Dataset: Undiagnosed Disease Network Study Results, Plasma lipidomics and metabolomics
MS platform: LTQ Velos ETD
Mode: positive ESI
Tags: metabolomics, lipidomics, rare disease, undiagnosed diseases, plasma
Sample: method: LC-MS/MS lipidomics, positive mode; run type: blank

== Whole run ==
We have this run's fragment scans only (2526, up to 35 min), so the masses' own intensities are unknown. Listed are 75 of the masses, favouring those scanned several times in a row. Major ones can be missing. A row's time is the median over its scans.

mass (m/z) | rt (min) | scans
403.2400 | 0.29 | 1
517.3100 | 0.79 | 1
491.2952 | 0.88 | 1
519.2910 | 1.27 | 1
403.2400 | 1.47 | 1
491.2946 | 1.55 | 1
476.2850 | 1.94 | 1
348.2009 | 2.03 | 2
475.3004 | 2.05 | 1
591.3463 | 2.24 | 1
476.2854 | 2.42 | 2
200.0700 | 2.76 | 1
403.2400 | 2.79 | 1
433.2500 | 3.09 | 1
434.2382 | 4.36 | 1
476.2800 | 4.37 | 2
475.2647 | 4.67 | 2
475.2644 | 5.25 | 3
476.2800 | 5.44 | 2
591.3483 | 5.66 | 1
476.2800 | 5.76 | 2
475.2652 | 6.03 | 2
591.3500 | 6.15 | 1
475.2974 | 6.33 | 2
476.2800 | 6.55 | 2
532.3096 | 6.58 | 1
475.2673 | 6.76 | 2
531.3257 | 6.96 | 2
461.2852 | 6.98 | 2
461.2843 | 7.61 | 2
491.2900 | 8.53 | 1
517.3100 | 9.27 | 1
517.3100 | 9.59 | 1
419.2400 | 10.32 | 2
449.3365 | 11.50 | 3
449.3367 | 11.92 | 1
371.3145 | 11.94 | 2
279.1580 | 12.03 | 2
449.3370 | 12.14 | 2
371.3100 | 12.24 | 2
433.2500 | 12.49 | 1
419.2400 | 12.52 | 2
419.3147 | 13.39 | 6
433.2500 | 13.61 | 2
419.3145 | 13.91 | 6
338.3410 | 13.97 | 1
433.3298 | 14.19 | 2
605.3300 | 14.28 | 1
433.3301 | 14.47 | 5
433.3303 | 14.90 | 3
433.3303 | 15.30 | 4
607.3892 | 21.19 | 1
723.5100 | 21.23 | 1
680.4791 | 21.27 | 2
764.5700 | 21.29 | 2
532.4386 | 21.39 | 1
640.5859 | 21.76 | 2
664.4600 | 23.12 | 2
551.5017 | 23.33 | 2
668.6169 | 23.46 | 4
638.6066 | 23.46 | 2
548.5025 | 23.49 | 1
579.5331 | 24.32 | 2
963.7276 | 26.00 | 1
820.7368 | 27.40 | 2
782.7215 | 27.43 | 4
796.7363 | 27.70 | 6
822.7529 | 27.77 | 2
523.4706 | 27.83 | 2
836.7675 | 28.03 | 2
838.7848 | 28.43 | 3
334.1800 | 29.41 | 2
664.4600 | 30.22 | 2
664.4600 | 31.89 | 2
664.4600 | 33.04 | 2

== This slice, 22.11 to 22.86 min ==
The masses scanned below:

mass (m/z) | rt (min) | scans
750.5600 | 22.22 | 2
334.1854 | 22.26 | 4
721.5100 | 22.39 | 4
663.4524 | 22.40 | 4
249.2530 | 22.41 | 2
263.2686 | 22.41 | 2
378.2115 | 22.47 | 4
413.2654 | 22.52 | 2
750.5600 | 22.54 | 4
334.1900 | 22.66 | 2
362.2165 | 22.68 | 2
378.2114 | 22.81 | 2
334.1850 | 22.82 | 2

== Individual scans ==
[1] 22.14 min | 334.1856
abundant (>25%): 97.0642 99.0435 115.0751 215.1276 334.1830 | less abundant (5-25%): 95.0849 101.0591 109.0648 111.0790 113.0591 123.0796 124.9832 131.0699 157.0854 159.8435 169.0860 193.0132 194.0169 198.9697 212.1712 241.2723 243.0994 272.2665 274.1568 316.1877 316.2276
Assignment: Best ion formula, uncertain: C15H28NO7+. This spectrum alone may not be enough to confirm it. Confidence 0.79.
Annotated peaks:
  334.1830 precursor
  215.1276 C11H19O4+
  169.0860 C9H13O3+
  157.0854 C8H13O3+
  131.0699 C6H11O3+
  123.0796 C8H11O+
  115.0751 C6H11O2+
  113.0591 C6H9O2+
  111.0790 C7H11O+
  109.0648 C7H9O+
  101.0591 C5H9O2+
  99.0435 C5H7O2+
  97.0642 C6H9O+
  95.0849 C7H11+

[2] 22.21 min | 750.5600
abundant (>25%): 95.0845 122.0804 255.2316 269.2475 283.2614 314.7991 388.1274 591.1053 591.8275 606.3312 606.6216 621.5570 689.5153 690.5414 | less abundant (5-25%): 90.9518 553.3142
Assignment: Mass differences fit C2H4O2 to 690.5414. Fragments with one fitting formula: 122.0804 C4H12NO3+. Ranked ion formulas (unconfirmed): C40H81NO9P+, score 0.19. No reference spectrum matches.

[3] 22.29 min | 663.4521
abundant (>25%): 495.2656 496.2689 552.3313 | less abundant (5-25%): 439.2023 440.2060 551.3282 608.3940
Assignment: [M+H]+ of C42H63O4P, probably Tris(2,4-di-tert-butylphenyl)phosphate, CC(C)(C)c1ccc(OP(=O)(Oc2ccc(C(C)(C)C)cc2C(C)(C)C)Oc2ccc(C(C)(C)C)cc2C(C)(C)C)c(C(C)(C)C)c1. Confidence 0.82. Class: Organic phosphoric acids and derivatives.
Annotated peaks:
  608.3940 C38H57O4P+•
  552.3313 C34H49O4P+•
  551.3282 C34H48O4P+
  495.2656 C30H40O4P+
  439.2023 C26H32O4P+
Structure candidates for C42H63O4P [M+H]+, most likely first:
  Tris(2,4-di-tert-butylphenyl)phosphate, CC(C)(C)c1ccc(OP(=O)(Oc2ccc(C(C)(C)C)cc2C(C)(C)C)Oc2ccc(C(C)(C)C)cc2C(C)(C)C)c(C(C)(C)C)c1: 82%
  something else: 18%

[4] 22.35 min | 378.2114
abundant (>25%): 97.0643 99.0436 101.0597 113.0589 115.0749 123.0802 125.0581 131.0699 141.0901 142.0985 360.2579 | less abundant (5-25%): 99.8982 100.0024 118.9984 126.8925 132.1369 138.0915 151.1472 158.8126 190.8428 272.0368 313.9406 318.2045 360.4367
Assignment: Ranked ion formulas (unconfirmed): C17H32NO8+, score 0.54. If C17H32NO8+: fragment formulas: 151.1472 C11H19+, 141.0901 C8H13O2+, 131.0699 C6H11O3+, 123.0802 C8H11O+, 118.9984 C3H3O5+, 115.0749 C6H11O2+, 113.0589 C6H9O2+, 101.0597 C5H9O2+, 99.0436 C5H7O2+, 97.0643 C6H9O+. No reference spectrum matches.

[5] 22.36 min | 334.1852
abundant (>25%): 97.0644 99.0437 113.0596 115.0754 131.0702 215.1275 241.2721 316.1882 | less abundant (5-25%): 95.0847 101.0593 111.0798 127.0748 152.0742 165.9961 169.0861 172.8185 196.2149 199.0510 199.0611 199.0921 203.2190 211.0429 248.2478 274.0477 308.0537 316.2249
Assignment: Best ion formula, uncertain: C15H28NO7+. This spectrum alone may not be enough to confirm it. Confidence 0.80.
Annotated peaks:
  215.1275 C11H19O4+
  169.0861 C9H13O3+
  131.0702 C6H11O3+
  127.0748 C7H11O2+
  115.0754 C6H11O2+
  113.0596 C6H9O2+
  111.0798 C7H11O+
  101.0593 C5H9O2+
  99.0437 C5H7O2+
  97.0644 C6H9O+
  95.0847 C7H11+

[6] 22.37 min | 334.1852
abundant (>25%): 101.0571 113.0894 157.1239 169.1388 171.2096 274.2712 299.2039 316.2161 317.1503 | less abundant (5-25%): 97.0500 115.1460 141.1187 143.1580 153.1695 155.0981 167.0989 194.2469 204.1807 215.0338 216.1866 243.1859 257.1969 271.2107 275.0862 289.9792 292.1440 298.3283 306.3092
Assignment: Fragments with one fitting formula: 97.0500 C3H5N4+. No formula scored well. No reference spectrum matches.

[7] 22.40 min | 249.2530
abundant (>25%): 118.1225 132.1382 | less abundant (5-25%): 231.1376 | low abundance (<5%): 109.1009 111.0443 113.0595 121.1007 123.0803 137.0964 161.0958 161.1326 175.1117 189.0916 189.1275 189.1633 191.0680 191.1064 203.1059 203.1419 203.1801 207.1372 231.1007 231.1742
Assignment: Fragments with one fitting formula: 132.1382 C7H18NO+, 118.1225 C6H16NO+. No formula scored well. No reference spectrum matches.

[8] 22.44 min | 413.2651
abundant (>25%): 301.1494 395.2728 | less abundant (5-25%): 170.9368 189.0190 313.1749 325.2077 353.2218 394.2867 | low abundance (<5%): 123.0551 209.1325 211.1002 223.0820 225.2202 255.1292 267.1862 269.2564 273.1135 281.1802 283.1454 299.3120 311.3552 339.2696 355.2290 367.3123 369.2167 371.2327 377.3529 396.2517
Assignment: Best ion formula, uncertain: C24H38NaO4+. This scan alone may not settle the call.

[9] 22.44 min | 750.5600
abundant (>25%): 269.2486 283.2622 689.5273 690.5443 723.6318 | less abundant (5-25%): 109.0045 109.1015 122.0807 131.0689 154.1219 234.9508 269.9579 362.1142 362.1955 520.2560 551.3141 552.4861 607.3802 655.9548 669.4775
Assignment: Best ion formula, uncertain: C40H81NO9P+. Confidence 0.51.
Annotated peaks:
  690.5443 C38H77NO7P+ loss of C2H4O2
  283.2622 C18H35O2+
  269.2486 C17H33O2+
  154.1219 C9H16NO+
  131.0689 C6H11O3+
  109.1015 C8H13+
  109.0045 C2H6O3P+

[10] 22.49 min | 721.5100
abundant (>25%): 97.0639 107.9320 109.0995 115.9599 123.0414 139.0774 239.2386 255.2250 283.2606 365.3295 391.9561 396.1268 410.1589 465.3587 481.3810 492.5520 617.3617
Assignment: A weak lead: PS O-31:2, C37H70NO9P, [M+NH4]+.

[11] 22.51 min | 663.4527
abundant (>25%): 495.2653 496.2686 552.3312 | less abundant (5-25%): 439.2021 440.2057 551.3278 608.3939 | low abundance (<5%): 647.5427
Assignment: [M+H]+ of C42H63O4P, probably Tris(2,4-di-tert-butylphenyl)phosphate, CC(C)(C)c1ccc(OP(=O)(Oc2ccc(C(C)(C)C)cc2C(C)(C)C)Oc2ccc(C(C)(C)C)cc2C(C)(C)C)c(C(C)(C)C)c1.

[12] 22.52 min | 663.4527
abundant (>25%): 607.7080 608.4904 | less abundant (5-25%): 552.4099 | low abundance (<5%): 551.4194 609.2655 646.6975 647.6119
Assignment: The ion is C42H64O4P+. This scan alone may not settle the call. Much of the strong signal is not assigned to this ion.

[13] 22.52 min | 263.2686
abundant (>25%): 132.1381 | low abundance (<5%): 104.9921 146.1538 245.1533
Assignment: Best ion formula, uncertain: C14H35N2O2+. Confidence 0.74.
Annotated peaks:
  132.1381 C7H18NO+

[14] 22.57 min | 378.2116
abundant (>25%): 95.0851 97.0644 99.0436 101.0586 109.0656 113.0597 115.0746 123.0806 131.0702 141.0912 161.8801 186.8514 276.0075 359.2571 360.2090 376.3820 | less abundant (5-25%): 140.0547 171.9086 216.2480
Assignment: Best ion formula, uncertain: C17H32NO8+. This scan alone may not settle the call. Confidence 0.78.
Annotated peaks:
  141.0912 C8H13O2+
  140.0547 C3H10NO5+
  131.0702 C6H11O3+
  123.0806 C8H11O+
  115.0746 C6H11O2+
  113.0597 C6H9O2+
  109.0656 C7H9O+
  101.0586 C5H9O2+
  99.0436 C5H7O2+
  97.0644 C6H9O+
  95.0851 C7H11+

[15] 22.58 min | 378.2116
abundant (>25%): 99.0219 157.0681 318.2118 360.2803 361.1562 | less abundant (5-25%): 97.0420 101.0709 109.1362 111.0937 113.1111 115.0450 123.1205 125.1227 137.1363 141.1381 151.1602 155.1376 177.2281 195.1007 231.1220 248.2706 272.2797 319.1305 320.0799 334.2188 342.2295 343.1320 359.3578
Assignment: Best ion formula, uncertain: C17H32NO8+. This scan alone may not settle the call. Much of the strong signal is not assigned to this ion.

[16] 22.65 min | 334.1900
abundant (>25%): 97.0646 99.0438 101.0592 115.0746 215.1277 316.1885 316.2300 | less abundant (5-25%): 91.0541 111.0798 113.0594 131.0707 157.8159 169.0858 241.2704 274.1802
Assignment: Fragments with one fitting formula: 131.0707 C6H11O3+, 91.0541 C7H7+. No formula scored well. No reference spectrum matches.

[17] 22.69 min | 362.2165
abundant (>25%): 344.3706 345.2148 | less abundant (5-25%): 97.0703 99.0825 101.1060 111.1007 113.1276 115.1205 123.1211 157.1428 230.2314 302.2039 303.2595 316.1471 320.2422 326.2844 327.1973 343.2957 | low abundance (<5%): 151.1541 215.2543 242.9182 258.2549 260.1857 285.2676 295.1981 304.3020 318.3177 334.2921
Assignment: The ion is C17H32NO7+. This scan alone may not settle the call.

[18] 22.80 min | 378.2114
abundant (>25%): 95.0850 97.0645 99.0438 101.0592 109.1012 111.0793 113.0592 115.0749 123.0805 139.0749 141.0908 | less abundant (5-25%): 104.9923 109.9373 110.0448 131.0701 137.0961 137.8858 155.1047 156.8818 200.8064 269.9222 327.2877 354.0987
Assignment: Best ion formula, uncertain: C17H32NO8+. This scan alone may not settle the call. Confidence 0.76.
Annotated peaks:
  141.0908 C8H13O2+
  139.0749 C8H11O2+
  137.0961 C9H13O+
  131.0701 C6H11O3+
  123.0805 C8H11O+
  115.0749 C6H11O2+
  113.0592 C6H9O2+
  111.0793 C7H11O+
  110.0448 C2H8NO4+
  109.1012 C8H13+
  101.0592 C5H9O2+
  99.0438 C5H7O2+
  97.0645 C6H9O+
  95.0850 C7H11+

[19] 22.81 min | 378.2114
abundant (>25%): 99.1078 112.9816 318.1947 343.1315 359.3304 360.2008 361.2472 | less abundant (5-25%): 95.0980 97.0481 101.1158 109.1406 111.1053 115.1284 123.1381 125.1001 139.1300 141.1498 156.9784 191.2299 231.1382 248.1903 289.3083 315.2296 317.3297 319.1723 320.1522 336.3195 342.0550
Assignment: Best ion formula, uncertain: C17H32NO8+. This scan alone may not settle the call.

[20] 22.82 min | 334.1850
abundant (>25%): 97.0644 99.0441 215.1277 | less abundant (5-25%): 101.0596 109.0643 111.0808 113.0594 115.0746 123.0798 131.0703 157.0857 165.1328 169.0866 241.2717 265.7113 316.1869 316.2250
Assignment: Best ion formula, uncertain: C15H28NO7+. This spectrum alone may not be enough to confirm it. Confidence 0.81.
Annotated peaks:
  215.1277 C11H19O4+
  169.0866 C9H13O3+
  157.0857 C8H13O3+
  131.0703 C6H11O3+
  123.0798 C8H11O+
  115.0746 C6H11O2+
  113.0594 C6H9O2+
  111.0808 C7H11O+
  109.0643 C7H9O+
  101.0596 C5H9O2+
  99.0441 C5H7O2+
  97.0644 C6H9O+

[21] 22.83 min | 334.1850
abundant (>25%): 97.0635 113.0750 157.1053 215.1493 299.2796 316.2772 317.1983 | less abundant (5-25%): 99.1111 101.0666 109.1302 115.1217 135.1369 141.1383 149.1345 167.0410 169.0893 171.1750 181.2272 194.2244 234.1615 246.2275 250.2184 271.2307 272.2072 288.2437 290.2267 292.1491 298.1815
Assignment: Fragments with one fitting formula: 171.1750 C11H23O+, 141.1383 C8H17N2+, 115.1217 C6H15N2+. No formula scored well. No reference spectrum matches.

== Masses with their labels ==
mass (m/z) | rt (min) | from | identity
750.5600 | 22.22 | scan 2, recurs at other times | unknown (perhaps background, or a peak's tail)
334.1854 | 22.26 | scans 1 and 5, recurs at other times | tentatively C15H28NO7+ (perhaps background, or a peak's tail)
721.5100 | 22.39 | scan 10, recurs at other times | tentatively PS O-31:2, C37H70NO9P [M+NH4]+ (perhaps background, or a peak's tail)
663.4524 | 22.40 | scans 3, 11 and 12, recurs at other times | likely Tris(2,4-di-tert-butylphenyl)phosphate, C42H63O4P [M+H]+, usually a lab contaminant (perhaps background, or a peak's tail)
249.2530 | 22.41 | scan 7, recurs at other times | unknown (perhaps background, or a peak's tail)
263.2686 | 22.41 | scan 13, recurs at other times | tentatively C14H35N2O2+ (perhaps background, or a peak's tail)
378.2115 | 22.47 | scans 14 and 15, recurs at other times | tentatively C17H32NO8+ (perhaps background, or a peak's tail)
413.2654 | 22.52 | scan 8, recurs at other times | tentatively C24H38NaO4+ (perhaps background, or a peak's tail)
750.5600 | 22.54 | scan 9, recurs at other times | tentatively C40H81NO9P+ (perhaps background, or a peak's tail)
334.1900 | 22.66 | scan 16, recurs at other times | unknown (perhaps background, or a peak's tail)
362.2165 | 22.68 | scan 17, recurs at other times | probably C17H32NO7+ (perhaps background, or a peak's tail)
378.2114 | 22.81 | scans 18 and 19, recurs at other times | tentatively C17H32NO8+ (perhaps background, or a peak's tail)
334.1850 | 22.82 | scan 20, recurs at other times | tentatively C15H28NO7+ (perhaps background, or a peak's tail)